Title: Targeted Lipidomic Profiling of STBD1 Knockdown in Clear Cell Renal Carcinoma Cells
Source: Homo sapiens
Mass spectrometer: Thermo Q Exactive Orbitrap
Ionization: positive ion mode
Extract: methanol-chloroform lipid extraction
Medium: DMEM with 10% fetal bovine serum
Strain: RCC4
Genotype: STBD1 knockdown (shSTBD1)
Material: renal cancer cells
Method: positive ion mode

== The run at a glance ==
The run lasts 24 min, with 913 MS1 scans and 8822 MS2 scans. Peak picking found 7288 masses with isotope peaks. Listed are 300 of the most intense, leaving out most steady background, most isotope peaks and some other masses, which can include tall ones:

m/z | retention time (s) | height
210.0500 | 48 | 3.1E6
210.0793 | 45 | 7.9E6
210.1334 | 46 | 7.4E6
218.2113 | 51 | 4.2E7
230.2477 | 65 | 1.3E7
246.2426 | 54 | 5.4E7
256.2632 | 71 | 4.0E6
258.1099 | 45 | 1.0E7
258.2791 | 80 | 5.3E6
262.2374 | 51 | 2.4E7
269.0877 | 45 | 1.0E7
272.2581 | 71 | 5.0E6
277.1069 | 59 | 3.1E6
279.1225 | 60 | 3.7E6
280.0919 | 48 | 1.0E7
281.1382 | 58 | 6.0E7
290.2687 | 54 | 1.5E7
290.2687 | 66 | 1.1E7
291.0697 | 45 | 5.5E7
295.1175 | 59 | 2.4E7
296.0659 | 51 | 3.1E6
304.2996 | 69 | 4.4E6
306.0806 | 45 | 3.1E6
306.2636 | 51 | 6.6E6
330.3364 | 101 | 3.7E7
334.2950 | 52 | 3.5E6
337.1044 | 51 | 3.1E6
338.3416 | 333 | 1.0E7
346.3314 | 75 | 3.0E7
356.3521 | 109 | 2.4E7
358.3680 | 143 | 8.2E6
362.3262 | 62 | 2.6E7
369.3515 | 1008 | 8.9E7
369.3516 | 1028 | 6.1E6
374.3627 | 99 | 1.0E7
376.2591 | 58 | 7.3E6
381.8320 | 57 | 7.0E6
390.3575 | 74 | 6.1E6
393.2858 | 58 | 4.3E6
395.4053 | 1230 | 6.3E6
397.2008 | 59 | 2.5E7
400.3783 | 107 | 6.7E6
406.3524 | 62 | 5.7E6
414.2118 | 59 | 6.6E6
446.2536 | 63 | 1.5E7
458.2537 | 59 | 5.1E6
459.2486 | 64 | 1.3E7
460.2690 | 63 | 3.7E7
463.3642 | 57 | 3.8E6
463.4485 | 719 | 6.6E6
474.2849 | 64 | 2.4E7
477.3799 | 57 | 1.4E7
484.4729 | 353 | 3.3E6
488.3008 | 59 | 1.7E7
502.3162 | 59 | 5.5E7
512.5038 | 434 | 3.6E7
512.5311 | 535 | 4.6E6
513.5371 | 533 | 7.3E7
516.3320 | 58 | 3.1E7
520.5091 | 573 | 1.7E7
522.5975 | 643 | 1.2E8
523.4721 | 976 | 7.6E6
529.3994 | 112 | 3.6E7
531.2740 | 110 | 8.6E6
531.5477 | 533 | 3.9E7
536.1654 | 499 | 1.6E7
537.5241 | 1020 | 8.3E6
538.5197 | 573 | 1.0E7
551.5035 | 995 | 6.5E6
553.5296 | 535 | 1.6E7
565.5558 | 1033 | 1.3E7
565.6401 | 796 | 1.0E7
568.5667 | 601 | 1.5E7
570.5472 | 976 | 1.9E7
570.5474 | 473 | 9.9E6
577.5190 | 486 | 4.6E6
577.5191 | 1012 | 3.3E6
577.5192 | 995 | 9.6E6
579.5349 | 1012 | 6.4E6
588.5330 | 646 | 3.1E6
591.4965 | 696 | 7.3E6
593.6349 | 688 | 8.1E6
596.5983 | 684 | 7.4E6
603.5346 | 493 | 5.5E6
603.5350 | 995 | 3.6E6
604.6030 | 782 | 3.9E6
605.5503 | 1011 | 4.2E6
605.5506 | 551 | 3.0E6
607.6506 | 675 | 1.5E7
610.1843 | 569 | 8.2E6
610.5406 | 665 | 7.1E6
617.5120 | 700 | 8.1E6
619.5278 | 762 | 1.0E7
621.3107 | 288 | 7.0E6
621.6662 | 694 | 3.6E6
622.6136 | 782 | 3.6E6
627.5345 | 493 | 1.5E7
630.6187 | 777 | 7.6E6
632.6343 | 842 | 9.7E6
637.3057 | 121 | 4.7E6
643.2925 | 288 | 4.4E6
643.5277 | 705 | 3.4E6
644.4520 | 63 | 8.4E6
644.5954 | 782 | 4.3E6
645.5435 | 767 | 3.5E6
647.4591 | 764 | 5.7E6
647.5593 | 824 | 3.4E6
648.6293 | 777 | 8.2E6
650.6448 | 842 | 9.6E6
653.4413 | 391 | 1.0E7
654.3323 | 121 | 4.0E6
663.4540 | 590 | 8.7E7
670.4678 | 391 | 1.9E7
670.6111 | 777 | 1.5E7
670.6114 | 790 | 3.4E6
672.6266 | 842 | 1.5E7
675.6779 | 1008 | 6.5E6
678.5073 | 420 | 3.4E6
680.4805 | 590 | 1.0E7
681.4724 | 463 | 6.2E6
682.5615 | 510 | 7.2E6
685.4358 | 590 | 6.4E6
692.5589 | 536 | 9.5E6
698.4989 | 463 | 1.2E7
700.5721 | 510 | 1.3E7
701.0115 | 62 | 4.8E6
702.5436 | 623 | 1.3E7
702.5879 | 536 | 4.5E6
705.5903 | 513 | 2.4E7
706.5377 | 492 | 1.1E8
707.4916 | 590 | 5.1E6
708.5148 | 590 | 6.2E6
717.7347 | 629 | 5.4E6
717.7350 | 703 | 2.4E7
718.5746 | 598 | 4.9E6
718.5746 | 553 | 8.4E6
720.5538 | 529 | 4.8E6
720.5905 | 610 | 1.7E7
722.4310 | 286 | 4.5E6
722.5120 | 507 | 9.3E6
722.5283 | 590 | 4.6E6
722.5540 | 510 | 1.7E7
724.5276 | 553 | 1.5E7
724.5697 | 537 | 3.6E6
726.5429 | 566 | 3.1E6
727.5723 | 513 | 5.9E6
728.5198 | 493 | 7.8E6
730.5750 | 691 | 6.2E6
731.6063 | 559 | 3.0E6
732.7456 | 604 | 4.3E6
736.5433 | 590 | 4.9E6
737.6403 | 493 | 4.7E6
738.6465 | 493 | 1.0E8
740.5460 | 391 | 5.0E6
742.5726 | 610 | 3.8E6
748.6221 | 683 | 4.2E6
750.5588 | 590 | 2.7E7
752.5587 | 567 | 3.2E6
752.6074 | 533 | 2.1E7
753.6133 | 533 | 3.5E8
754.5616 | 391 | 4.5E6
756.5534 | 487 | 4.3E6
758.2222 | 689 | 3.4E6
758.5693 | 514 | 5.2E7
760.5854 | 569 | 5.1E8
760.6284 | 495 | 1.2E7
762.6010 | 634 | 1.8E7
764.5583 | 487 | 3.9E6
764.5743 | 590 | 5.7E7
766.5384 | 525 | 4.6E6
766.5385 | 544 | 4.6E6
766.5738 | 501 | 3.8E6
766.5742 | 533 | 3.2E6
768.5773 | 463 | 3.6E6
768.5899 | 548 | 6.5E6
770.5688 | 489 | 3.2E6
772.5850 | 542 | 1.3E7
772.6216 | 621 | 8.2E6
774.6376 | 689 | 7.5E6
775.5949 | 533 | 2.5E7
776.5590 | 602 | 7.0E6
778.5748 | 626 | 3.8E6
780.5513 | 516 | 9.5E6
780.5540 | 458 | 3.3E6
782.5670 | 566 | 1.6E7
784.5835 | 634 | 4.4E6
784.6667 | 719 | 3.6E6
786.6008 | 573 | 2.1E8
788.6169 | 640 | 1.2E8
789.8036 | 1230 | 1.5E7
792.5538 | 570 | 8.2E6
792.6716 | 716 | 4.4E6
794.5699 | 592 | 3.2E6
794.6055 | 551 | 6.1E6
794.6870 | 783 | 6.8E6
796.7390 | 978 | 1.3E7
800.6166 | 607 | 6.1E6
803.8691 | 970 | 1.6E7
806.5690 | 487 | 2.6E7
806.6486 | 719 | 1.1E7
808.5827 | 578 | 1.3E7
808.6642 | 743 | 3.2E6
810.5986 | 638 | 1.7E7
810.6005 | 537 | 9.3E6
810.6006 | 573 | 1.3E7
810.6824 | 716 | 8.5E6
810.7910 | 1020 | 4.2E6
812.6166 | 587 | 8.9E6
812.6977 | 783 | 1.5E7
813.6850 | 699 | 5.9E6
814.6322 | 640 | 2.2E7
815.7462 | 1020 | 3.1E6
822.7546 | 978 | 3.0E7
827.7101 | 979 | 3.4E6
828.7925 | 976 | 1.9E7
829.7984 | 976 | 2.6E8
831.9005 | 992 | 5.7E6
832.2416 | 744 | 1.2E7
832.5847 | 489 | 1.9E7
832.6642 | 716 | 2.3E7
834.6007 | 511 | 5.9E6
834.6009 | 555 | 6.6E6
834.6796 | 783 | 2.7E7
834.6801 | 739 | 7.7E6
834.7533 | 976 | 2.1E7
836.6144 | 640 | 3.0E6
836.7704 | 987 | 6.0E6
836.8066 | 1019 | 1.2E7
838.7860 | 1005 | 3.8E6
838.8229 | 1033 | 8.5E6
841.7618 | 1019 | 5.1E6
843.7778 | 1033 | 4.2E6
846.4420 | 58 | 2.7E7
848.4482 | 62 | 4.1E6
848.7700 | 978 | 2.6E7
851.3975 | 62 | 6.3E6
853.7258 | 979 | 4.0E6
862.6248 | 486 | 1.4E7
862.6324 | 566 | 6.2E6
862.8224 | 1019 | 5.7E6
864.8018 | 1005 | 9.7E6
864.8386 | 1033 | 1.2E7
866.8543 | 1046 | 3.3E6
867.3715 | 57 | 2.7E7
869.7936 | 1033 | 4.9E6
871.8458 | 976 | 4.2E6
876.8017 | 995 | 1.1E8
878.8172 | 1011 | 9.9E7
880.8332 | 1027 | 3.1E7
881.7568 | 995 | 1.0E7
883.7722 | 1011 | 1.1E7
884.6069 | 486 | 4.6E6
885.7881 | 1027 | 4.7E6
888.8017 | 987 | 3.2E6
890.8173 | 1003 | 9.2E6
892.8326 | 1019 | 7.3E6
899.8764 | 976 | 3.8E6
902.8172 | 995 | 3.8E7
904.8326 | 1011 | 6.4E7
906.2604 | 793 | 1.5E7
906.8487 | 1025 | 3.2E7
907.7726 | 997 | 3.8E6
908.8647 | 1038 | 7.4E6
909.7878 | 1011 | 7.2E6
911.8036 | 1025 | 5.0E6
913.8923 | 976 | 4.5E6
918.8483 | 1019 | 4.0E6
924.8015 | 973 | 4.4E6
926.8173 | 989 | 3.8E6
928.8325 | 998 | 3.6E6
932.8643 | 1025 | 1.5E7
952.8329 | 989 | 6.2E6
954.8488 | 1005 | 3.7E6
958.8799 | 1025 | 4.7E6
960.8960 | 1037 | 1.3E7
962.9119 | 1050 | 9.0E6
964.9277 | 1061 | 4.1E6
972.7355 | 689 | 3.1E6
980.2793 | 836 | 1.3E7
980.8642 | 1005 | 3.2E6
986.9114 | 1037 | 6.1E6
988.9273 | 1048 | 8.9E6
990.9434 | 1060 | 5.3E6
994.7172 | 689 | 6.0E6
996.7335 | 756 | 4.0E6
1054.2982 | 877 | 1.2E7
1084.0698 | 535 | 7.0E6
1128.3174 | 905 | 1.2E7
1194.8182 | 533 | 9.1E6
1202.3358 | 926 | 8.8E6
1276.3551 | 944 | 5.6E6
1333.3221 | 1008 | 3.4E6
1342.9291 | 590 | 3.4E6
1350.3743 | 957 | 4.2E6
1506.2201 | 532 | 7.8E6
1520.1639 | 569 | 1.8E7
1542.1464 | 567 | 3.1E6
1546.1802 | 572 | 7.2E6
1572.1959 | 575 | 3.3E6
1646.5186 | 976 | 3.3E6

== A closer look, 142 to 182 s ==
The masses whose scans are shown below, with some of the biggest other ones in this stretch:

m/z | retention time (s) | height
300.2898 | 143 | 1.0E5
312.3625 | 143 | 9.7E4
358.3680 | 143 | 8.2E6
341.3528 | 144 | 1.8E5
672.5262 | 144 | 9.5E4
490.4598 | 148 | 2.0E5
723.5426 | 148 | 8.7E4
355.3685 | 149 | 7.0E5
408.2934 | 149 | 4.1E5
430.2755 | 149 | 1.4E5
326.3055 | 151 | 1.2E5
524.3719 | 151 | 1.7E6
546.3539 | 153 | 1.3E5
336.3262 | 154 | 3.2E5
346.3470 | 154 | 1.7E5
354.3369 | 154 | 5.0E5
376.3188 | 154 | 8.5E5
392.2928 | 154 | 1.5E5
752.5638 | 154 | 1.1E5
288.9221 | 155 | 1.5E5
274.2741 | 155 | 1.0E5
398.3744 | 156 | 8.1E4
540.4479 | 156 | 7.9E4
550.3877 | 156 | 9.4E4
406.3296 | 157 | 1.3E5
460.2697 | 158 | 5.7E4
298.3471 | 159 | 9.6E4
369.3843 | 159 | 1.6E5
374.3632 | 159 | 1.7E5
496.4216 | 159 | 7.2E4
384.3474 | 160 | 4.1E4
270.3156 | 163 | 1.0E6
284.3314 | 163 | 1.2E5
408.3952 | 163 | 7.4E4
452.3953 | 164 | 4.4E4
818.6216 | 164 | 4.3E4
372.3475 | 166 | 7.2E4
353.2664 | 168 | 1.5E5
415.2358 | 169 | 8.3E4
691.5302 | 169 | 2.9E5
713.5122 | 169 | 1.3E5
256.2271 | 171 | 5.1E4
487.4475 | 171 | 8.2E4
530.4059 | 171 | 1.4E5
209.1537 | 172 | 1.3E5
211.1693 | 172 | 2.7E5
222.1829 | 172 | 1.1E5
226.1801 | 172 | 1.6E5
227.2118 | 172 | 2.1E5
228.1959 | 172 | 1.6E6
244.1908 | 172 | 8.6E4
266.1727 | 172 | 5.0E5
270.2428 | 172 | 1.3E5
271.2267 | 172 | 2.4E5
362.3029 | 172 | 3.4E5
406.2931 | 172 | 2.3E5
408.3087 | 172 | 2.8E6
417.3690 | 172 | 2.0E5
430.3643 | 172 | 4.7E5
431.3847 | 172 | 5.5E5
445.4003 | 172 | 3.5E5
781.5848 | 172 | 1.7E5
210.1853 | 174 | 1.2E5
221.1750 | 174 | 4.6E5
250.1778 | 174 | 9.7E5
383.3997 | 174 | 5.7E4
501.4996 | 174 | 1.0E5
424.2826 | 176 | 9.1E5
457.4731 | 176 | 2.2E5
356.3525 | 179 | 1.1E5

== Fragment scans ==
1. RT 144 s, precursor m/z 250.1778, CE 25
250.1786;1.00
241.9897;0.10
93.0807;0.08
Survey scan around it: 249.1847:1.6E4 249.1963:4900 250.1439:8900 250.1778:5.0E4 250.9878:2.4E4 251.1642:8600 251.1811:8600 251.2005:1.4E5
Ion formula C13H25NNaO2+; adduct and structure open. Another ion of the same compound would help confirm this.

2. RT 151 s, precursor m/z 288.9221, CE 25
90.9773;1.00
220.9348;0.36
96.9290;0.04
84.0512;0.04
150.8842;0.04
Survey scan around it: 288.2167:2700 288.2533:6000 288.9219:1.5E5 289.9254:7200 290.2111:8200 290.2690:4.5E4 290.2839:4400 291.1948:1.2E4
Likely inorganic or metal-containing ion. Estimated probability 0.65.

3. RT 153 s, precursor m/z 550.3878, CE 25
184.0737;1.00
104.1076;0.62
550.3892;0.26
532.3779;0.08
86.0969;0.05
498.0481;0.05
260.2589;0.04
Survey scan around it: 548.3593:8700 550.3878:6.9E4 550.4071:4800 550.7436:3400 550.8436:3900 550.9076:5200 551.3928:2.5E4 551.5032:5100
LPC 20:1, C28H56NO7P, [M+H]+; lysophosphatidylcholine by its class-specific fragments.
Fragment ions:
  550.3892 C28H57NO7P+ (precursor)
  532.3779 C28H55NO6P+ (loss of H2O)
  260.2589 C15H34NO2+
  184.0737 C5H15NO4P+
  104.1076 C5H14NO+
  86.0969 C5H12N+

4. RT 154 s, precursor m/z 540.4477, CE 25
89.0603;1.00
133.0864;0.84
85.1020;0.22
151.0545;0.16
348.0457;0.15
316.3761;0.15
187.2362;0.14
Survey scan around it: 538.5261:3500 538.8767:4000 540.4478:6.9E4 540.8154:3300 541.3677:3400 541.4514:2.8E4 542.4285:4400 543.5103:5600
[M+NH4]+ of C28H58O8; a weak lead is CCCCCCCCCCCCCCOCCOCCOCCOCCOCCOCCOCCO or something close to it. Estimated probability 0.51. Class: Organooxygen compounds.
Fragment ions:
  85.1020 C6H13+

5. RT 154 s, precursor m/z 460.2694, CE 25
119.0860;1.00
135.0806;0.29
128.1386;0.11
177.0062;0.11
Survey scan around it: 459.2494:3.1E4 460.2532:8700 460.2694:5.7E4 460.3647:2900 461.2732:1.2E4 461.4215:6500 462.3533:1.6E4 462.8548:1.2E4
Ion formula probably C26H38NO6+. This scan alone may not settle the call. Estimated probability 0.78.
Fragment ions:
  135.0806 C9H11O+
  119.0860 C9H11+

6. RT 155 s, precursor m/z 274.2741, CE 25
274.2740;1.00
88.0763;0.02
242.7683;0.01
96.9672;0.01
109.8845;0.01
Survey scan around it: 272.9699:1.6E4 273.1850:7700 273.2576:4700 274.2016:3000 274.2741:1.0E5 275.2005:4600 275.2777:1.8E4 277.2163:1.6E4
Ion formula C16H36NO2+; adduct and structure open.

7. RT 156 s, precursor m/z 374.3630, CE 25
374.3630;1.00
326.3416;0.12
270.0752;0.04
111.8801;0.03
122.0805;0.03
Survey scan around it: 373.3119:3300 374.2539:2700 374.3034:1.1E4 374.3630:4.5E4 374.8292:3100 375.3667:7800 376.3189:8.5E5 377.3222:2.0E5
Ion formula probably C22H48NO3+. This scan alone may not settle the call.

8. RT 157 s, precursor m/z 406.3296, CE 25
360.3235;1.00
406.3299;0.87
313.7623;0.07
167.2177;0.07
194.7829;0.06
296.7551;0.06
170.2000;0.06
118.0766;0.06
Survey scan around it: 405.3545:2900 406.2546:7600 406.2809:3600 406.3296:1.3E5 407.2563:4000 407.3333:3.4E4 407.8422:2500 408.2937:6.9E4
Ion formula probably C23H45NNaO3+. This scan alone may not settle the call.

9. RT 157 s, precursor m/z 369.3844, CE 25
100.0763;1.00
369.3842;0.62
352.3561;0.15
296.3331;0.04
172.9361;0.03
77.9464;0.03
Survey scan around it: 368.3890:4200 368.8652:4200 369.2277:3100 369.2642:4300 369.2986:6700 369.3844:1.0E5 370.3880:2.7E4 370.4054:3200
Ion formula C23H49N2O+; adduct and structure open. Estimated probability 0.99.
Fragment ions:
  369.3842 C23H49N2O+ (precursor)
  100.0763 C5H10NO+

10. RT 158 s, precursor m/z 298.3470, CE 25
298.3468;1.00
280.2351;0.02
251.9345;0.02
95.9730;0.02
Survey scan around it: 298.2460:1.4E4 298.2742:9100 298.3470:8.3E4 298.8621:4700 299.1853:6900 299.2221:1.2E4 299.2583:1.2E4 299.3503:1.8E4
Ion formula probably C20H44N+.

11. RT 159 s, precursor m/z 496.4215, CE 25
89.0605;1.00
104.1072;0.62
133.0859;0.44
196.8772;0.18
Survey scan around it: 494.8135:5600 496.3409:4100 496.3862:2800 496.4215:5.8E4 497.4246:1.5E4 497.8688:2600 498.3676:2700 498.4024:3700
Ion formula C26H58NO7+; adduct and structure open. This scan alone may not settle the call. Estimated probability 0.97.

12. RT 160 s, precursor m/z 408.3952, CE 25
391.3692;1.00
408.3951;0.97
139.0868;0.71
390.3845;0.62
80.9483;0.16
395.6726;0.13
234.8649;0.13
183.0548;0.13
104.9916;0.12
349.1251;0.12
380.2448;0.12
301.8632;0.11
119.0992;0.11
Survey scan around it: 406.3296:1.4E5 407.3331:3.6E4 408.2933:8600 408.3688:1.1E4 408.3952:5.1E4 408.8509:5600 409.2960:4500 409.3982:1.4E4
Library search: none. No formula scored well. Mass differences fit NH3 to 391.3692. By mass alone: 139.0868 C7H11N2O+.

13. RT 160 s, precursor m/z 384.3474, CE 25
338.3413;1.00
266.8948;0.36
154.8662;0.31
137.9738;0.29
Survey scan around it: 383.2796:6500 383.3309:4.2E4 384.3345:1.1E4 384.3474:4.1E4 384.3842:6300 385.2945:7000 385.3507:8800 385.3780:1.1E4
Ion formula probably C23H46NO3+.

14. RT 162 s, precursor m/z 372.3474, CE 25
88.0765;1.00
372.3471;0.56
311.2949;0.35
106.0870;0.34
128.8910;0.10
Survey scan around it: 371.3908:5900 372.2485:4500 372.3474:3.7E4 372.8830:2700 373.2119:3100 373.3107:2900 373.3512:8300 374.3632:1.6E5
C22H46NO3+; most likely C22H45NO3 as [M+H]+. No structure assigned. Estimated probability 1.00. Class: Fatty Acyls.
Chance of each structure for C22H45NO3 [M+H]+:
  2-(2-hydroxyethylamino)ethyl octadecanoate, CCCCCCCCCCCCCCCCCC(=O)OCCNCCO: 19%
  N,N-bis(2-hydroxyethyl)octadecanamide, CCCCCCCCCCCCCCCCCC(=O)N(CCO)CCO: 16%
  something else: 65%
Fragment ions:
  372.3471 C22H46NO3+ (precursor)
  311.2949 C20H39O2+ (loss of C2H7NO)
  106.0870 C4H12NO2+
  88.0765 C4H10NO+

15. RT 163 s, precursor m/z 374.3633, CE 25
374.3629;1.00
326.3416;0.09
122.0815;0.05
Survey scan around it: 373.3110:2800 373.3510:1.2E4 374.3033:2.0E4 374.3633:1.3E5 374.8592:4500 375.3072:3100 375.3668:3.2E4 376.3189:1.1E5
Ion formula probably C22H48NO3+. This scan alone may not settle the call.

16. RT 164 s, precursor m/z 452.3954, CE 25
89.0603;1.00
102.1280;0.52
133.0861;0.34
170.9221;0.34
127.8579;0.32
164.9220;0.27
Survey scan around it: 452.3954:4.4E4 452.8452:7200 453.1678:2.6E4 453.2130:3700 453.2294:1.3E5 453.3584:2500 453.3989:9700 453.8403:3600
Ion formula probably C24H54NO6+. This scan alone may not settle the call. Estimated probability 0.83.

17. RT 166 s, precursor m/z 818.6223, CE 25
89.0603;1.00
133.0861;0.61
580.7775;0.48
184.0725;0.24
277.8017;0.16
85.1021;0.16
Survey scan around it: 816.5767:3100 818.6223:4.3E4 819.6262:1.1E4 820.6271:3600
C41H88NO14+; most likely C41H84O14 as [M+NH4]+. No structure assigned. This scan alone may not settle the call. Estimated probability 0.78.
Chance of each structure for C41H84O14 [M+NH4]+:
  CCCCCCCCCCCCCCCOCCOCCOCCOCCOCCOCCOCCOCCOCCOCCOCCOCCOCCO: 36%
  something else: 64%
Fragment ions:
  133.0861 C6H13O3+
  89.0603 C4H9O2+
  85.1021 C6H13+

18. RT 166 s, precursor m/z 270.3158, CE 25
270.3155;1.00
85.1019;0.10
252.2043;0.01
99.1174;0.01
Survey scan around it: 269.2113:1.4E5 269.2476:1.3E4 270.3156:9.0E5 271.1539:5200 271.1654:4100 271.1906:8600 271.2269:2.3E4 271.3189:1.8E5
Ion formula C18H40N+; adduct and structure open. Estimated probability 1.00. Class: Organonitrogen compounds.
Fragment ions:
  270.3155 C18H40N+ (precursor)
  99.1174 C7H15+
  85.1019 C6H13+

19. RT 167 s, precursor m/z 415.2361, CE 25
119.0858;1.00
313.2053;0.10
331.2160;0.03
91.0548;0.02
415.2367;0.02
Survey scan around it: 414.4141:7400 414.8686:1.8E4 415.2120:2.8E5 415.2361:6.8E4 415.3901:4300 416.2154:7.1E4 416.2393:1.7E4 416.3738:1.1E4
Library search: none. Candidate ion formulas, none certain: C20H36N2O5P+ 0.08. By mass alone: 119.0858 C9H11+. The spectrum may be mixed.

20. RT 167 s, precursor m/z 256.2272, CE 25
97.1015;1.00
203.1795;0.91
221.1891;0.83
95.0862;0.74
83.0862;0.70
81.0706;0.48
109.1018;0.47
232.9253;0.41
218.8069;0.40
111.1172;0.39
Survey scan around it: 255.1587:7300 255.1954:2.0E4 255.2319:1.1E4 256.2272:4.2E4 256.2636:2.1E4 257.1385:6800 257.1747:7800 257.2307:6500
C15H30NO2+; most likely C15H26O2 as [M+NH4]+. No structure assigned. Estimated probability 0.83.
Fragment ions:
  203.1795 C15H23+ (loss of 2 H2O + NH3)
  111.1172 C8H15+
  109.1018 C8H13+
  97.1015 C7H13+
  95.0862 C7H11+
  83.0862 C6H11+
  81.0706 C6H9+

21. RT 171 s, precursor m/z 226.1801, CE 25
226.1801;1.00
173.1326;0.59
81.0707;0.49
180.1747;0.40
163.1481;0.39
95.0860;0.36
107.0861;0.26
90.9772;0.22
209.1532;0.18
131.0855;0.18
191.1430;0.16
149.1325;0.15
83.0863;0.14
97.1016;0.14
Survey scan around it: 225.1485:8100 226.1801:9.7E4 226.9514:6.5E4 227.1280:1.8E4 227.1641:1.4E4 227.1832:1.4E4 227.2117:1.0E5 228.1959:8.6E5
Ion formula C13H24NO2+; adduct and structure open. Estimated probability 1.00.
Fragment ions:
  226.1801 C13H24NO2+ (precursor)
  191.1430 C13H19O+ (loss of H2O + NH3)
  180.1747 C12H22N+ (loss of CH2O2)
  173.1326 C13H17+ (loss of 2 H2O + NH3)
  163.1481 C12H19+ (loss of CH5NO2)
  149.1325 C11H17+ (loss of C2H7NO2)
  131.0855 C10H11+
  107.0861 C8H11+
  97.1016 C7H13+
  95.0860 C7H11+
  83.0863 C6H11+
  81.0707 C6H9+

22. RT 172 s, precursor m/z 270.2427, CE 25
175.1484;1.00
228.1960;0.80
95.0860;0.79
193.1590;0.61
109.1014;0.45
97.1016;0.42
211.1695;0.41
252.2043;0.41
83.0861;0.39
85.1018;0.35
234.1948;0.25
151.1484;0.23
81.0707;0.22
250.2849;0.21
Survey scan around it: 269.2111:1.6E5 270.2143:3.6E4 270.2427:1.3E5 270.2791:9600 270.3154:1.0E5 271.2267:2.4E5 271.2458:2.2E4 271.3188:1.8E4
Ion formula C16H32NO2+; adduct and structure open. Estimated probability 0.98.
Fragment ions:
  228.1960 C13H26NO2+ (loss of C3H6)
  211.1695 C13H23O2+ (loss of C3H9N)
  193.1590 C13H21O+
  175.1484 C13H19+
  151.1484 C11H19+
  109.1014 C8H13+
  97.1016 C7H13+
  95.0860 C7H11+
  85.1018 C6H13+
  83.0861 C6H11+
  81.0707 C6H9+

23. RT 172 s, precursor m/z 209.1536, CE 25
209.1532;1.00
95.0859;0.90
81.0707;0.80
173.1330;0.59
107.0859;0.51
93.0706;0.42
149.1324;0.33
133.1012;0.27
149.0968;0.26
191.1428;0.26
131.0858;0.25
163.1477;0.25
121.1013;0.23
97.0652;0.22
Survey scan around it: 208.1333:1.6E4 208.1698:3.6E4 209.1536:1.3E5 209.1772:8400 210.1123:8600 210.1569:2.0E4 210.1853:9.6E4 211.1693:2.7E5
Ion formula C13H21O2+; adduct and structure open. Estimated probability 1.00.
Fragment ions:
  209.1532 C13H21O2+ (precursor)
  173.1330 C13H17+ (loss of 2 H2O)
  149.1324 C11H17+ (loss of C2H4O2)
  149.0968 C10H13O+ (loss of C3H8O)
  133.1012 C10H13+ (loss of C3H8O2)
  131.0858 C10H11+
  121.1013 C9H13+ (loss of C4H8O2)
  107.0859 C8H11+
  97.0652 C6H9O+
  95.0859 C7H11+
  93.0706 C7H9+
  81.0707 C6H9+

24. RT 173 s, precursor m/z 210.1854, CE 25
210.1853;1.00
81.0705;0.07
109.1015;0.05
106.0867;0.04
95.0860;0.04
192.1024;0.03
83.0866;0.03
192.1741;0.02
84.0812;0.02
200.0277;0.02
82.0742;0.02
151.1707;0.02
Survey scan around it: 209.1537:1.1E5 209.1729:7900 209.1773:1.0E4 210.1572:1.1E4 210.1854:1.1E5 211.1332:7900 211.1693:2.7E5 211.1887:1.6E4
Ion formula C13H24NO+; adduct and structure open. Estimated probability 0.98.
Fragment ions:
  210.1853 C13H24NO+ (precursor)
  109.1015 C8H13+
  95.0860 C7H11+
  84.0812 C5H10N+
  83.0866 C6H11+
  81.0705 C6H9+

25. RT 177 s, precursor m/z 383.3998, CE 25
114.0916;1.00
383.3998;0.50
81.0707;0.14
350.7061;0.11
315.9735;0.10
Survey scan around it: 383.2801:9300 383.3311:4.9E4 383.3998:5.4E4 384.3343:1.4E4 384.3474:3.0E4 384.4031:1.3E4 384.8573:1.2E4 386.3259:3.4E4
Ion formula probably C24H51N2O+. Estimated probability 0.81. The spectrum may be mixed.
Fragment ions:
  383.3998 C24H51N2O+ (precursor)
  114.0916 C6H12NO+
  81.0707 C6H9+

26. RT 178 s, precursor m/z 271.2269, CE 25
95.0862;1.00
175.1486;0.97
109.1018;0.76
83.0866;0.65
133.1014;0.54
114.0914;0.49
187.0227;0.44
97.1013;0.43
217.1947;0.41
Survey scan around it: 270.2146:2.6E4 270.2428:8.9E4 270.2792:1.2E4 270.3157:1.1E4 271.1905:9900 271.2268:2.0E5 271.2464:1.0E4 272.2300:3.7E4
Ion formula C16H31O3+; adduct and structure open. Estimated probability 0.95.
Fragment ions:
  175.1486 C13H19+
  133.1014 C10H13+
  109.1018 C8H13+
  97.1013 C7H13+
  95.0862 C7H11+
  83.0866 C6H11+

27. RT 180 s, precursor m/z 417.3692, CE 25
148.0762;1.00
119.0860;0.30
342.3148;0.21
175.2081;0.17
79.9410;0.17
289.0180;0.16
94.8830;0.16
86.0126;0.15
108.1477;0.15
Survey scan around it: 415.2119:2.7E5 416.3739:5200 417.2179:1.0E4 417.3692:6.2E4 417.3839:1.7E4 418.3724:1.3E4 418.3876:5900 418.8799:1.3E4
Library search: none. Candidate ion formulas, none certain: C23H49N2O4+ 0.43. By mass alone: 119.0860 C9H11+.

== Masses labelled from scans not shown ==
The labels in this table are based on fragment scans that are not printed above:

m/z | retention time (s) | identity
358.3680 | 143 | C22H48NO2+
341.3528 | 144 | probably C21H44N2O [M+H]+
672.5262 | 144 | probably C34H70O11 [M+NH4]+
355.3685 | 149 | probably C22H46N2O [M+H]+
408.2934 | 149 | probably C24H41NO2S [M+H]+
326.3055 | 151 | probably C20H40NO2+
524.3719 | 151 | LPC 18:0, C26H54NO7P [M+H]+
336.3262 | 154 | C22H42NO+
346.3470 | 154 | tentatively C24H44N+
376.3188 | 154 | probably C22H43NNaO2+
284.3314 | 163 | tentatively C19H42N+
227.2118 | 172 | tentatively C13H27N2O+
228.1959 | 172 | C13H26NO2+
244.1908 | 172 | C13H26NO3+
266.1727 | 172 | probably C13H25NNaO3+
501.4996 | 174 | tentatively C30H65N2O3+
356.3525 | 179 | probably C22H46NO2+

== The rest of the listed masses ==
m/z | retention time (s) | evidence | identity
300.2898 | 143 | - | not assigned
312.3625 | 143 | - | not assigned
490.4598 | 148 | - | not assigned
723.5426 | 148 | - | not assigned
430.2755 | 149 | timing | probably [M+Na]+ of the molecule that gives 408.2934 (C24H41NO2S)
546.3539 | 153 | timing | probably [M+Na]+ of the molecule that gives 524.3719 (LPC 18:0)
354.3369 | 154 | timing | probably [M+H]+ of the molecule that gives 376.3188 (C22H43NO2)
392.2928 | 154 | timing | probably [M+K]+ of the molecule that gives 376.3188 (C22H43NO2)
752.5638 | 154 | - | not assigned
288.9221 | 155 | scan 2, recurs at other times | probably an inorganic or metal-containing ion (perhaps background, or a peak's tail)
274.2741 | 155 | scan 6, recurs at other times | probably C16H36NO2+ (perhaps background, or a peak's tail)
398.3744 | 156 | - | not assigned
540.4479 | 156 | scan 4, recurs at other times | tentatively CCCCCCCCCCCCCCOCCOCCOCCOCCOCCOCCOCCO or an isomer, C28H58O8 [M+NH4]+, usually a lab contaminant (perhaps background, or a peak's tail)
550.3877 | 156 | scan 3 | LPC 20:1, C28H56NO7P [M+H]+
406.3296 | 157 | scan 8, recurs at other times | tentatively C23H45NNaO3+ (perhaps background, or a peak's tail)
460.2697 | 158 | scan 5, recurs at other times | tentatively C26H38NO6+ (perhaps background, or a peak's tail)
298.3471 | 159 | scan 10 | tentatively C20H44N+
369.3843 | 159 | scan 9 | C23H49N2O+
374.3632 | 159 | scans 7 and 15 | tentatively C22H48NO3+
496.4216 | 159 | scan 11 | probably C26H58NO7+
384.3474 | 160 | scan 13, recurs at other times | tentatively C23H46NO3+ (perhaps background, or a peak's tail)
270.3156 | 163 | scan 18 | C18H40N+
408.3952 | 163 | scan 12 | not assigned
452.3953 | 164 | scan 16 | tentatively C24H54NO6+
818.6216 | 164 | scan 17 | probably C41H84O14 [M+NH4]+
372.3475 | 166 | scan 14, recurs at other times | probably C22H45NO3 [M+H]+ (perhaps background, or a peak's tail)
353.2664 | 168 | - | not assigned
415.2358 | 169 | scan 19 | not assigned
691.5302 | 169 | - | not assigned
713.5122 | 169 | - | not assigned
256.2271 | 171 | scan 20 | probably C15H26O2 [M+NH4]+
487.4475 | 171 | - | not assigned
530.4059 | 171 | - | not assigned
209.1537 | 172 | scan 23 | C13H21O2+
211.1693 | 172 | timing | probably [M+H-NH3]+ of the molecule that gives 228.1959 (C13H25NO2)
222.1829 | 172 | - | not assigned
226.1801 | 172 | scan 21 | C13H24NO2+
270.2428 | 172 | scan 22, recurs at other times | C16H32NO2+ (perhaps background, or a peak's tail)
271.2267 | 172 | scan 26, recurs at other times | C16H31O3+ (perhaps background, or a peak's tail)
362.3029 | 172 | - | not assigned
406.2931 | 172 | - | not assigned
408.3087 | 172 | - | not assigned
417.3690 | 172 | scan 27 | not assigned
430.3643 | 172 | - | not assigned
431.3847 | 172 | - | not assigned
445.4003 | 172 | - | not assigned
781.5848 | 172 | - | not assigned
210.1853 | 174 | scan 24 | C13H24NO+
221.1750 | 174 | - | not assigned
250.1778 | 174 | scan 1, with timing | probably [M+Na]+ of the molecule that gives 228.1959 (C13H25NO2)
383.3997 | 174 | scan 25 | tentatively C24H51N2O+ (the spectrum may be mixed)
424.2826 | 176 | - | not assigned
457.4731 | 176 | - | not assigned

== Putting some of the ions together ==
- At 149 s, 2 masses probably come from one molecule, C24H41NO2S: 408.2934 [M+H]+ and 430.2755 [M+Na]+.
- At 151 s, 2 masses probably come from one molecule, LPC 18:0 (C26H54NO7P): 524.3719 [M+H]+ and 546.3539 [M+Na]+.
- At 154 s, 3 masses probably come from one molecule, C22H43NO2: 376.3188 [M+Na]+, 354.3369 [M+H]+ and 392.2928 [M+K]+.
- At 172 s, 3 masses probably come from one molecule, C13H25NO2: 228.1959 [M+H]+, 250.1778 [M+Na]+ and 211.1693 [M+H-NH3]+.